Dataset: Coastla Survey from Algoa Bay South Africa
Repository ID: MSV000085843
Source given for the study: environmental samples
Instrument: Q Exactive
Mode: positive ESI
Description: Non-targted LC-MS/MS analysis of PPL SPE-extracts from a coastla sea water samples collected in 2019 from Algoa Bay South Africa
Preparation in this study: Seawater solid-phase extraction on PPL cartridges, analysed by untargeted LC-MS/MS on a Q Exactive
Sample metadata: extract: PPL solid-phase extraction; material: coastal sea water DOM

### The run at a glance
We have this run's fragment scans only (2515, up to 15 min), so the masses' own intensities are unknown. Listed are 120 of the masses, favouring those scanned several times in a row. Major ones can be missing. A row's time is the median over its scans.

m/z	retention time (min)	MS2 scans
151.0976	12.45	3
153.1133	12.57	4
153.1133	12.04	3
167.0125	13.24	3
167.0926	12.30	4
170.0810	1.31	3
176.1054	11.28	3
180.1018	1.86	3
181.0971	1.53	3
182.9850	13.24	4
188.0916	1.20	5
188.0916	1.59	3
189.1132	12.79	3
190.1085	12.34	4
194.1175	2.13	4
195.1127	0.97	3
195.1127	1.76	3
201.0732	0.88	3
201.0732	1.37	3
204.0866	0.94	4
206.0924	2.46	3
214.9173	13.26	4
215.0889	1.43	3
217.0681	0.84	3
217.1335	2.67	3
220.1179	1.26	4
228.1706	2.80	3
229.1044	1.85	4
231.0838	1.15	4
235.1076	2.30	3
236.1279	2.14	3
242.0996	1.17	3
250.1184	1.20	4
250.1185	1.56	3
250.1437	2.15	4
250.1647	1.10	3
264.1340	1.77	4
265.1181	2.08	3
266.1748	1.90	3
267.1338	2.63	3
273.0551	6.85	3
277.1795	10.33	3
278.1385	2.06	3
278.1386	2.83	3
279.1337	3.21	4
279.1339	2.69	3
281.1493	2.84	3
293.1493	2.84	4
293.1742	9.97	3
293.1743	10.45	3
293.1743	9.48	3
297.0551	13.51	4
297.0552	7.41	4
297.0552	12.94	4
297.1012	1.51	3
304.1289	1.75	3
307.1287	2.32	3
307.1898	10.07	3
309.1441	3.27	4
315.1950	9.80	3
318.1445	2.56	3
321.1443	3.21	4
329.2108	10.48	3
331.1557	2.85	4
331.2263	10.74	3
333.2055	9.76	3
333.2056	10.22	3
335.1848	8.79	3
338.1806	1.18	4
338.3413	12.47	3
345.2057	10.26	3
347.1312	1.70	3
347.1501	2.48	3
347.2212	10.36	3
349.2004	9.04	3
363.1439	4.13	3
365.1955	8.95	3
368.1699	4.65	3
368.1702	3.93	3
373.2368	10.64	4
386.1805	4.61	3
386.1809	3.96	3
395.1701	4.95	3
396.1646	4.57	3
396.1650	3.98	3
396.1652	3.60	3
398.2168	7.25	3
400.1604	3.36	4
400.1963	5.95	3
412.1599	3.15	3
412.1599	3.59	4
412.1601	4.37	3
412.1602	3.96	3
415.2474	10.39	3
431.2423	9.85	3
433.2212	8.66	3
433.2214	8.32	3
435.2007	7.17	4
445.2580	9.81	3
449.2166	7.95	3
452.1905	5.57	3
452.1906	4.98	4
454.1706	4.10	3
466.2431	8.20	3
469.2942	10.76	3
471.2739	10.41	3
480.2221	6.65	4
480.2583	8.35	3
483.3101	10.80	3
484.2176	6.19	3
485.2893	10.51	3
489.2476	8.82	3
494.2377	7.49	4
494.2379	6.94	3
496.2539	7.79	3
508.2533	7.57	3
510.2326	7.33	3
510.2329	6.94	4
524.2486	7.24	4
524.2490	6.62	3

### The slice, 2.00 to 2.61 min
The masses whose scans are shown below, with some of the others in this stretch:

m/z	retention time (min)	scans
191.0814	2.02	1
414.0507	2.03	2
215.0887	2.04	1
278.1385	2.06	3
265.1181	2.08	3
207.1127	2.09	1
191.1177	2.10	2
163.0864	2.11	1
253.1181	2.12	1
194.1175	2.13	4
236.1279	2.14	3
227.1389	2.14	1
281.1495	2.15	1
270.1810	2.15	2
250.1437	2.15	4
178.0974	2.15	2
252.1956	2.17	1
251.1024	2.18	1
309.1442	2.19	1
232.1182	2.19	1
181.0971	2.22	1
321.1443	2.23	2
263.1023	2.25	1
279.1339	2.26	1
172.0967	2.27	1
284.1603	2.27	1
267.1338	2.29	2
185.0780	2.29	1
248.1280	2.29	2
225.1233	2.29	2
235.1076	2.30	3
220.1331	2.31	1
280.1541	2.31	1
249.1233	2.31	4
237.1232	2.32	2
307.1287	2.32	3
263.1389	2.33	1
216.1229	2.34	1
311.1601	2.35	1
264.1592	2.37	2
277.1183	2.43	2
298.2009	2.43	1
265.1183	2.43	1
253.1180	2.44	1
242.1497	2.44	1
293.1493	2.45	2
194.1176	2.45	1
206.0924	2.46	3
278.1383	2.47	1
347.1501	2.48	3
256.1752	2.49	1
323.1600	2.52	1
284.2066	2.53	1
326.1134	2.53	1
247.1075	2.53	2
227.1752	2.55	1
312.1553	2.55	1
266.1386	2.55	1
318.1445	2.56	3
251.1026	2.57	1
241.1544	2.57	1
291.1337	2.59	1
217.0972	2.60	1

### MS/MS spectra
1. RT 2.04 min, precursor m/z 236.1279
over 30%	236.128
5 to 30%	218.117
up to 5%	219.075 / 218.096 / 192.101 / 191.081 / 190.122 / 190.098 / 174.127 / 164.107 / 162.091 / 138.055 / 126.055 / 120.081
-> Ion formula C13H18NO3+; adduct and structure open.

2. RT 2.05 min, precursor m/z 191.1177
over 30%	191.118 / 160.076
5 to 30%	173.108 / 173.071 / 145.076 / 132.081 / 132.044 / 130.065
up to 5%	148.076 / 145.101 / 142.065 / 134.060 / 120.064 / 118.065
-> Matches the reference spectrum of alline. Formula C11H14N2O, ion [M+H]+, structure CN1CCC2(O)c3ccccc3NC12.
Annotated peaks:
118.065 C8H8N+ loss of C3H7NO
130.065 C9H8N+ loss of C2H7NO
132.044 C8H6NO+ loss of C3H9N
132.081 C9H10N+ loss of C2H5NO
134.060 C8H8NO+ loss of C3H7N
142.065 C10H8N+
148.076 C9H10NO+ loss of C2H5N
160.076 C10H10NO+ loss of CH5N
191.118 C11H15N2O+ precursor

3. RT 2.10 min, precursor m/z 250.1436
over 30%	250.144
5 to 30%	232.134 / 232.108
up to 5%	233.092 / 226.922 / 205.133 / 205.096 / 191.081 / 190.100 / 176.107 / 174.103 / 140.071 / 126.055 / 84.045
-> Ion formula C14H20NO3+; adduct and structure open.

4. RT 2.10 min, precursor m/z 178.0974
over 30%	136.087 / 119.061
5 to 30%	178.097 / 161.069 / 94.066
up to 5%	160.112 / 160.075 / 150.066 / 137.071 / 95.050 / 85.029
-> Likely formula C9H11N3O ([M+H]+, ion C9H12N3O+).
Annotated peaks:
94.066 C6H8N+ loss of C3H4N2O
119.061 C7H7N2+ loss of C2H5NO
136.087 C7H10N3+ loss of C2H2O
178.097 C9H12N3O+ precursor

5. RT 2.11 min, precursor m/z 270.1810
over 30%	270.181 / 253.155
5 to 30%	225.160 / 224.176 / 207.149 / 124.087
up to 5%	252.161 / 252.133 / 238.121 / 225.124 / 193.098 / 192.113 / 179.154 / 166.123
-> Ion formula C13H24N3O3+; adduct and structure open.
Annotated peaks:
124.087 C6H10N3+
166.123 C10H16NO+
179.154 C11H19N2+ loss of C2H5NO3
193.098 C10H13N2O2+
207.149 C12H19N2O+ loss of CH5NO2
224.176 C12H22N3O+ loss of CH2O2
225.160 C12H21N2O2+ loss of CH3NO
253.155 C13H21N2O3+ loss of NH3
270.181 C13H24N3O3+ precursor

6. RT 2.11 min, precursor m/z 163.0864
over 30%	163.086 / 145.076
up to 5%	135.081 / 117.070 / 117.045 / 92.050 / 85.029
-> Ion formula C9H11N2O+; adduct and structure open. May be an in-source fragment.
Annotated peaks:
145.076 C9H9N2+ loss of H2O
163.086 C9H11N2O+ precursor

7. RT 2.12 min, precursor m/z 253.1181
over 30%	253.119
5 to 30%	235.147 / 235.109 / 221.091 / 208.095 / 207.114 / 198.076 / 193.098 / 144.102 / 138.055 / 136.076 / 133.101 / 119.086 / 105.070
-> Likely formula C12H16N2O4 ([M+H]+, ion C12H17N2O4+).
Annotated peaks:
105.070 C8H9+
119.086 C9H11+
136.076 C8H10NO+
138.055 C7H8NO2+
144.102 C7H14NO2+
193.098 C10H13N2O2+ loss of C2H4O2
198.076 C9H12NO4+ loss of C3H5N
207.114 C11H15N2O2+ loss of CH2O2
235.109 C12H15N2O3+ loss of H2O
253.119 C12H17N2O4+ precursor

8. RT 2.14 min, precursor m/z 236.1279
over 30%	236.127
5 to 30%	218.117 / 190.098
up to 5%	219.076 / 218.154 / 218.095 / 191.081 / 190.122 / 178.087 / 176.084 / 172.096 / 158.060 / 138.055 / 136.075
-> Ion formula C13H18NO3+; adduct and structure open.

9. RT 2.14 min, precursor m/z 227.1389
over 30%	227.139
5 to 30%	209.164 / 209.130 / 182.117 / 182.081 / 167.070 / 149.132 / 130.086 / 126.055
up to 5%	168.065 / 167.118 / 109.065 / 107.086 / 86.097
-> Likely formula C11H18N2O3 ([M+H]+, ion C11H19N2O3+).
Annotated peaks:
86.097 C5H12N+
107.086 C8H11+
109.065 C7H9O+
126.055 C6H8NO2+
130.086 C6H12NO2+ loss of C5H7NO
167.070 C9H11O3+ loss of C2H8N2
167.118 C9H15N2O+ loss of C2H4O2
168.065 C8H10NO3+ loss of C3H9N
182.081 C9H12NO3+ loss of C2H7N
227.139 C11H19N2O3+ precursor

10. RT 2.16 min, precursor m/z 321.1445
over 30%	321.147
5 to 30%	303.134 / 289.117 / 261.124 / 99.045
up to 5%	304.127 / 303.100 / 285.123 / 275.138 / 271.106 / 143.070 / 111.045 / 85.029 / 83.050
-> Likely formula C16H20N2O5 ([M+H]+, ion C16H21N2O5+).
Annotated peaks:
83.050 C5H7O+
85.029 C4H5O2+
99.045 C5H7O2+
111.045 C6H7O2+
143.070 C7H11O3+
261.124 C14H17N2O3+ loss of C2H4O2
285.123 C16H17N2O3+ loss of 2 H2O
303.134 C16H19N2O4+ loss of H2O
321.147 C16H21N2O5+ precursor
Chance of each structure for C16H20N2O5 [M+H]+:
COCCNC(=O)c1onc(-c2ccc(OC)cc2)c1C(C)O 0.20
COCCNC(=O)c1c(-c2ccc(OC)cc2)noc1C(C)O 0.10
not listed 0.70

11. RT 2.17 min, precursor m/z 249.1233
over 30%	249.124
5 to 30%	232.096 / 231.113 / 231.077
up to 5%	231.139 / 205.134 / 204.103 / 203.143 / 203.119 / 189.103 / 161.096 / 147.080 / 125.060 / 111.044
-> Ion formula C13H17N2O3+; adduct and structure open.
Annotated peaks:
111.044 C6H7O2+
125.060 C7H9O2+
147.080 C10H11O+
189.103 C11H13N2O+ loss of C2H4O2
203.119 C12H15N2O+ loss of CH2O2
204.103 C12H14NO2+ loss of CH3NO
205.134 C12H17N2O+ loss of CO2
231.113 C13H15N2O2+ loss of H2O
249.124 C13H17N2O3+ precursor

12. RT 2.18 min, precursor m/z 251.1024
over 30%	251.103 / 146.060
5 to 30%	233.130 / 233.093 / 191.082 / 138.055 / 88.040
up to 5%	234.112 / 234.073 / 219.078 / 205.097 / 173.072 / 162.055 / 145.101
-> Likely formula C12H14N2O4 ([M+H]+, ion C12H15N2O4+).
Annotated peaks:
88.040 C3H6NO2+
138.055 C7H8NO2+
146.060 C9H8NO+
162.055 C9H8NO2+ loss of C3H7NO2
191.082 C10H11N2O2+ loss of C2H4O2
205.097 C11H13N2O2+ loss of CH2O2
233.093 C12H13N2O3+ loss of H2O
251.103 C12H15N2O4+ precursor
Chance of each structure for C12H14N2O4 [M+H]+:
COC(=O)C(N)CC1(O)C(=O)Nc2ccccc21 (in silico) 0.10
not listed 0.90

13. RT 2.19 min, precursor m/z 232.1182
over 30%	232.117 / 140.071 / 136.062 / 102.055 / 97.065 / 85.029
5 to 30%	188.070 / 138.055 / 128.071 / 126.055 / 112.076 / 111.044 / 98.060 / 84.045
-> Ion formula C10H18NO5+; adduct and structure open.
Annotated peaks:
84.045 C4H6NO+
85.029 C4H5O2+
97.065 C6H9O+
98.060 C5H8NO+
102.055 C4H8NO2+
111.044 C6H7O2+
112.076 C6H10NO+
126.055 C6H8NO2+
128.071 C6H10NO2+
138.055 C7H8NO2+
140.071 C7H10NO2+ loss of C3H8O3
232.117 C10H18NO5+ precursor

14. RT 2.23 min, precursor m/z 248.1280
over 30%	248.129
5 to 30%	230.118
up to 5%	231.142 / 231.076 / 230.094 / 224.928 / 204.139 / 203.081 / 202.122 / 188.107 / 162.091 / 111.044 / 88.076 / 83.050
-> Ion formula C14H18NO3+; adduct and structure open.
Annotated peaks:
83.050 C5H7O+
88.076 C4H10NO+
111.044 C6H7O2+
162.091 C10H12NO+ loss of C4H6O2
188.107 C12H14NO+ loss of C2H4O2
204.139 C13H18NO+ loss of CO2
230.094 C14H14O3+•
230.118 C14H16NO2+ loss of H2O
248.129 C14H18NO3+ precursor

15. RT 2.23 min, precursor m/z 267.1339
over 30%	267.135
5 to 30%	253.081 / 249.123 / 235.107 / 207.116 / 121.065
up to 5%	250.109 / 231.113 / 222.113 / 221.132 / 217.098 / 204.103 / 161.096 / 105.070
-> Likely formula C13H18N2O4 ([M+H]+, ion C13H19N2O4+). A better scan would help confirm this.
Annotated peaks:
105.070 C8H9+
121.065 C8H9O+
204.103 C12H14NO2+ loss of CH5NO2
217.098 C12H13N2O2+
222.113 C12H16NO3+ loss of CH3NO
231.113 C13H15N2O2+ loss of 2 H2O
235.107 C12H15N2O3+ loss of CH4O
249.123 C13H17N2O3+ loss of H2O
250.109 C13H16NO4+ loss of NH3
267.135 C13H19N2O4+ precursor

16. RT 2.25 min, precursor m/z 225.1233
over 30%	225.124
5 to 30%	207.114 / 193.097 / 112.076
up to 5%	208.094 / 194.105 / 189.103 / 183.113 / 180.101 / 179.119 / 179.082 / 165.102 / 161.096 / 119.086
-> Ion formula C11H17N2O3+; adduct and structure open.
Annotated peaks:
112.076 C6H10NO+
119.086 C9H11+
165.102 C9H13N2O+ loss of C2H4O2
179.082 C9H11N2O2+ loss of C2H6O
179.119 C10H15N2O+ loss of CH2O2
183.113 C9H15N2O2+ loss of C2H2O
189.103 C11H13N2O+ loss of 2 H2O
193.097 C10H13N2O2+ loss of CH4O
194.105 C10H14N2O2+•
207.114 C11H15N2O2+ loss of H2O
225.124 C11H17N2O3+ precursor

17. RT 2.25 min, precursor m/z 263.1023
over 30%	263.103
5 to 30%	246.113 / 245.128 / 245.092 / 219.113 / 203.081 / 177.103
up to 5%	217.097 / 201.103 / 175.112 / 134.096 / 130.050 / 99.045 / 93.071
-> Ion formula C13H15N2O4+; adduct and structure open.
Annotated peaks:
93.071 C7H9+
99.045 C5H7O2+
130.050 C5H8NO3+
134.096 C9H12N+
175.112 C12H15O+ loss of CN2O3
177.103 C10H13N2O+ loss of C3H2O3
201.103 C12H13N2O+ loss of CH2O3
203.081 C11H11N2O2+ loss of C2H4O2
217.097 C12H13N2O2+ loss of CH2O2
219.113 C12H15N2O2+ loss of CO2
245.092 C13H13N2O3+ loss of H2O
263.103 C13H15N2O4+ precursor

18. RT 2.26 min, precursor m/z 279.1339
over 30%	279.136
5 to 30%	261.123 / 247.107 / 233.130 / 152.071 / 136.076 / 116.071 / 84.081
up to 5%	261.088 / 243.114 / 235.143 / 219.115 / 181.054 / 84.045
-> Tentative composition C14H19N2O4+.
Annotated peaks:
84.045 C4H6NO+
84.081 C5H10N+
116.071 C5H10NO2+
136.076 C8H10NO+
152.071 C8H10NO2+
243.114 C14H15N2O2+ loss of 2 H2O
261.123 C14H17N2O3+ loss of H2O
279.136 C14H19N2O4+ precursor

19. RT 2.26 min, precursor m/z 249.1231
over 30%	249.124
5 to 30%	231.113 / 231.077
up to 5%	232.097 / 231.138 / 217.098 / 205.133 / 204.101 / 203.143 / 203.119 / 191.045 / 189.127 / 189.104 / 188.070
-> Ion formula C13H17N2O3+; adduct and structure open.

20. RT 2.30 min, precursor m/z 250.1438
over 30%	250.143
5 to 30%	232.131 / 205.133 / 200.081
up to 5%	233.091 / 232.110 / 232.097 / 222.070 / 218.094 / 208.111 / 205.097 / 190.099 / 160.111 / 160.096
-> Ion formula C14H20NO3+; adduct and structure open. A better scan would help confirm this.

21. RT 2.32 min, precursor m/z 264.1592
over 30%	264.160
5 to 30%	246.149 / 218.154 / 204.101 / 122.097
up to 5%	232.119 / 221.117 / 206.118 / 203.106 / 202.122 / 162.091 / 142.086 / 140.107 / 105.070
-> Likely formula C15H21NO3 ([M+H]+, ion C15H22NO3+).
Annotated peaks:
105.070 C8H9+
122.097 C8H12N+
140.107 C8H14NO+
142.086 C7H12NO2+
162.091 C10H12NO+
203.106 C13H15O2+ loss of C2H7NO
206.118 C12H16NO2+ loss of C3H6O
218.154 C14H20NO+ loss of CH2O2
221.117 C13H17O3+ loss of C2H5N
246.149 C15H20NO2+ loss of H2O
264.160 C15H22NO3+ precursor

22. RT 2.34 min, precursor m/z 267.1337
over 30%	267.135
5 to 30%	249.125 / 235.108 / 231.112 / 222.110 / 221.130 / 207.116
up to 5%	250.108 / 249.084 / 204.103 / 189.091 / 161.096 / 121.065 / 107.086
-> Likely formula C13H18N2O4 ([M+H]+, ion C13H19N2O4+).
Annotated peaks:
107.086 C8H11+
121.065 C8H9O+
189.091 C12H13O2+ loss of CH6N2O2
204.103 C12H14NO2+ loss of CH5NO2
235.108 C12H15N2O3+ loss of CH4O
250.108 C13H16NO4+ loss of NH3
267.135 C13H19N2O4+ precursor
Chance of each structure for C13H18N2O4 [M+H]+:
COc1cc(OC)nc(C2CCCCC2C(=O)O)n1 0.29
Atransfusarin, COC(=O)CNC(=O)c1ccc(CCC(C)O)cn1 0.04
CCc1nc(CCC(=O)OC)cnc1CCC(=O)O (in silico) 0.03
not listed 0.64

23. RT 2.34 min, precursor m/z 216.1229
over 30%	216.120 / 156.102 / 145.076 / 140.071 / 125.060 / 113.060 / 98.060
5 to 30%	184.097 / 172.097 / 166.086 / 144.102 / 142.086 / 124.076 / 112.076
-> Ion formula C10H18NO4+; adduct and structure open.
Annotated peaks:
98.060 C5H8NO+
112.076 C6H10NO+
113.060 C6H9O2+
124.076 C7H10NO+ loss of C3H8O3
125.060 C7H9O2+ loss of C3H9NO2
140.071 C7H10NO2+ loss of C3H8O2
142.086 C7H12NO2+ loss of C3H6O2
144.102 C7H14NO2+ loss of C3H4O2
156.102 C8H14NO2+ loss of C2H4O2
166.086 C9H12NO2+
172.097 C8H14NO3+ loss of C2H4O
184.097 C9H14NO3+ loss of CH4O

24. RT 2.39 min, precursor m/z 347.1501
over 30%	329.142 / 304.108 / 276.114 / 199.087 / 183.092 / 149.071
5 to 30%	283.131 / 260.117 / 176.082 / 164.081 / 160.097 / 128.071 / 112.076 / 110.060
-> Losses from the precursor: H2O to 329.142. Low-mass fragments fit 128.071 C6H10NO2+, 112.076 C6H10NO+, 110.060 C6H8NO+. No formula scored well. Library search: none.

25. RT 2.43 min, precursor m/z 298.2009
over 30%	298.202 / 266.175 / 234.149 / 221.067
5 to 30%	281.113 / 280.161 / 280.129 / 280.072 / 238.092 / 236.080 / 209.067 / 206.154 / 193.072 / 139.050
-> Likely formula C16H27NO4 ([M+H]+, ion C16H28NO4+).

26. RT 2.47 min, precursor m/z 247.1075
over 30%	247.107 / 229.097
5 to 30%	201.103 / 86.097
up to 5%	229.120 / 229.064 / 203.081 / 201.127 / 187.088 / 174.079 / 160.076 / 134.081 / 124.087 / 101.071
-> Ion formula C13H15N2O3+; adduct and structure open.
Annotated peaks:
101.071 C4H9N2O+
160.076 C10H10NO+ loss of C3H5NO2
174.079 C10H10N2O+•
187.088 C11H11N2O+ loss of C2H4O2
201.103 C12H13N2O+ loss of CH2O2
229.097 C13H13N2O2+ loss of H2O
247.107 C13H15N2O3+ precursor

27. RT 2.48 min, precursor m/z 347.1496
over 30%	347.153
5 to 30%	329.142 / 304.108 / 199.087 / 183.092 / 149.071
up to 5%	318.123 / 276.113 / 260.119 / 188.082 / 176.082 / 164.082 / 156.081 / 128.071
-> Likely formula C20H18N4O2 ([M+H]+, ion C20H19N4O2+).
Annotated peaks:
128.071 C6H10NO2+
149.071 C8H9N2O+
156.081 C11H10N+
164.082 C8H10N3O+
176.082 C9H10N3O+
183.092 C12H11N2+
188.082 C10H10N3O+
199.087 C12H11N2O+
260.119 C17H14N3+ loss of C3H5NO2
276.113 C17H14N3O+ loss of C3H5NO
304.108 C18H14N3O2+ loss of C2H5N
347.153 C20H19N4O2+ precursor

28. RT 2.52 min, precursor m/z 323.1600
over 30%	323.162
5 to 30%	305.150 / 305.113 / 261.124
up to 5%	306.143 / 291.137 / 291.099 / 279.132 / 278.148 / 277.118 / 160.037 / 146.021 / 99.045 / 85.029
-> Losses from the precursor: H2O to 305.150. Low-mass fragments fit 99.045 C5H7O2+, 85.029 C4H5O2+. No formula scored well. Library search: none.

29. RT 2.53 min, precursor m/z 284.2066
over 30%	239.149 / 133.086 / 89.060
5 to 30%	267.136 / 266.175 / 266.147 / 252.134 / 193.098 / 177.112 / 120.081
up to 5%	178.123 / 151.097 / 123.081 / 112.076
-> Likely formula C12H26O6 ([M+NH4]+, ion C12H30NO6+). Class: Organooxygen compounds.
Annotated peaks:
89.060 C4H9O2+
151.097 C6H15O4+
239.149 C10H23O6+ loss of C2H7N
Chance of each structure for C12H26O6 [M+NH4]+:
3,6,9,12,15-Pentaoxaheptadecan-1-ol, CCOCCOCCOCCOCCOCCO 0.43
not listed 0.57

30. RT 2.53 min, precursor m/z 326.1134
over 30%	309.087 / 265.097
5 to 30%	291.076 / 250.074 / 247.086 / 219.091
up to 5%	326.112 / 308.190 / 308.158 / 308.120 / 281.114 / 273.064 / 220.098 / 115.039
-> Tentative composition C17H16N3O4+.
Annotated peaks:
219.091 C15H11N2+
265.097 C16H13N2O2+ loss of CH3NO2
291.076 C17H11N2O3+ loss of H2O + NH3
309.087 C17H13N2O4+ loss of NH3
326.112 C17H16N3O4+ precursor

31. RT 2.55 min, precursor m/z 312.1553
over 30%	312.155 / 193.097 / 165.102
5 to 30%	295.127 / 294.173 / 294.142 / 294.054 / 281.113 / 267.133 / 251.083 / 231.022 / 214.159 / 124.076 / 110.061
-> Tentative composition C14H22N3O5+.
Annotated peaks:
110.061 C6H8NO+
124.076 C7H10NO+
165.102 C9H13N2O+
193.097 C10H13N2O2+
281.113 C13H17N2O5+ loss of CH5N
312.155 C14H22N3O5+ precursor

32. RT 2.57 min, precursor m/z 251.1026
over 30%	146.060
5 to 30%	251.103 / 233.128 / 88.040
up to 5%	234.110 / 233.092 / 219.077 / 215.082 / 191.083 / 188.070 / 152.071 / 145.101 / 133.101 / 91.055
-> Likely formula C12H14N2O4 ([M+H]+, ion C12H15N2O4+).
Annotated peaks:
88.040 C3H6NO2+
146.060 C9H8NO+
215.082 C12H11N2O2+ loss of 2 H2O
233.092 C12H13N2O3+ loss of H2O
251.103 C12H15N2O4+ precursor
Chance of each structure for C12H14N2O4 [M+H]+:
COC(=O)C(N)CC1(O)C(=O)Nc2ccccc21 (in silico) 0.10
not listed 0.90

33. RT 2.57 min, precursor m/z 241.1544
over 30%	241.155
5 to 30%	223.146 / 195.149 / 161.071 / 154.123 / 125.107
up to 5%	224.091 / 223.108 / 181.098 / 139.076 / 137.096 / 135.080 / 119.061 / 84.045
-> Ion formula C12H21N2O3+; adduct and structure open.
Annotated peaks:
84.045 C4H6NO+
119.061 C7H7N2+
125.107 C7H13N2+
137.096 C9H13O+
139.076 C8H11O2+
154.123 C9H16NO+ loss of C3H5NO2
161.071 C9H9N2O+
181.098 C9H13N2O2+ loss of C3H8O
195.149 C11H19N2O+ loss of CH2O2
241.155 C12H21N2O3+ precursor

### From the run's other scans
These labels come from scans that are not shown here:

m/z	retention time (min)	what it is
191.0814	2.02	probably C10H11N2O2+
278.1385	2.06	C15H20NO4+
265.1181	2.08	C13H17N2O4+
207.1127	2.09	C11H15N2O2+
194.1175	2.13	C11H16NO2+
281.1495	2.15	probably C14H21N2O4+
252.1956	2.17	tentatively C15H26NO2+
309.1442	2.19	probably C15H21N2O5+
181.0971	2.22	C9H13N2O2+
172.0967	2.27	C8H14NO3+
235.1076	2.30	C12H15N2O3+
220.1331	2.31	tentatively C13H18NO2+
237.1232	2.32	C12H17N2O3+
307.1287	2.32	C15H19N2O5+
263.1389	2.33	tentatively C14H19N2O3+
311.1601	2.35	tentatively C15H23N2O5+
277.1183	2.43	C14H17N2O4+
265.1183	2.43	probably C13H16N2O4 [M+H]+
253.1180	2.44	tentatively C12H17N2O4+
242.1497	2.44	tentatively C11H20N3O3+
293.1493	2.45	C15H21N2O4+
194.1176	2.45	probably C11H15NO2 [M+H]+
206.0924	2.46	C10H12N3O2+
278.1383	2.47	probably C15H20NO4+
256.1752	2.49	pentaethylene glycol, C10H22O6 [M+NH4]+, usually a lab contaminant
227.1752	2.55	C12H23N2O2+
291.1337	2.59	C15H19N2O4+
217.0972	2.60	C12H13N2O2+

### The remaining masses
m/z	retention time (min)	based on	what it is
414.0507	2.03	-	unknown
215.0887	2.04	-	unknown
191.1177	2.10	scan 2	putatively alline, C11H14N2O [M+H]+
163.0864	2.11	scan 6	C9H11N2O+
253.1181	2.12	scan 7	probably C12H16N2O4 [M+H]+
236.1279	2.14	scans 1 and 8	probably C13H18NO3+
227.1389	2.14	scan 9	probably C11H18N2O3 [M+H]+
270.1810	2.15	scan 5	C13H24N3O3+
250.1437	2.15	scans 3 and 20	probably C14H20NO3+
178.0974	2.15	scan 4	probably C9H11N3O [M+H]+
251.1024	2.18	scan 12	probably C12H14N2O4 [M+H]+
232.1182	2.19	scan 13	C10H18NO5+
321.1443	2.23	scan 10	probably C16H20N2O5 [M+H]+
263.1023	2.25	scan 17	C13H15N2O4+
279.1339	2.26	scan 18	tentatively C14H19N2O4+
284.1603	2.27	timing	probably [M+NH4]+ of the molecule that gives 267.1338 (C13H18N2O4)
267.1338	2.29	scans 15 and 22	probably C13H18N2O4 [M+H]+
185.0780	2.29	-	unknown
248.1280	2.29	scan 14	C14H18NO3+
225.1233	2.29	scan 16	C11H17N2O3+
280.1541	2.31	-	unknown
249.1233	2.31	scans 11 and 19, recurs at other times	C13H17N2O3+ (perhaps background, or a peak's tail)
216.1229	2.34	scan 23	C10H18NO4+
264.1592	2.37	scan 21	probably C15H21NO3 [M+H]+
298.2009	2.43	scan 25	probably C16H27NO4 [M+H]+
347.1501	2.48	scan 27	probably C20H18N4O2 [M+H]+
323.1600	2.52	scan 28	unknown
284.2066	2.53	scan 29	probably C12H26O6 [M+NH4]+
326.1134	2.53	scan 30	tentatively C17H16N3O4+
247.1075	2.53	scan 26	C13H15N2O3+
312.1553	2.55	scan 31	tentatively C14H22N3O5+
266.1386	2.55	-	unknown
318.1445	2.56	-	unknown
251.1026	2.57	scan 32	probably C12H14N2O4 [M+H]+
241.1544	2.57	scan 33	C12H21N2O3+

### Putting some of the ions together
- At 2.29 min, 2 masses probably come from one molecule, C13H18N2O4: 267.1338 [M+H]+ and 284.1603 [M+NH4]+.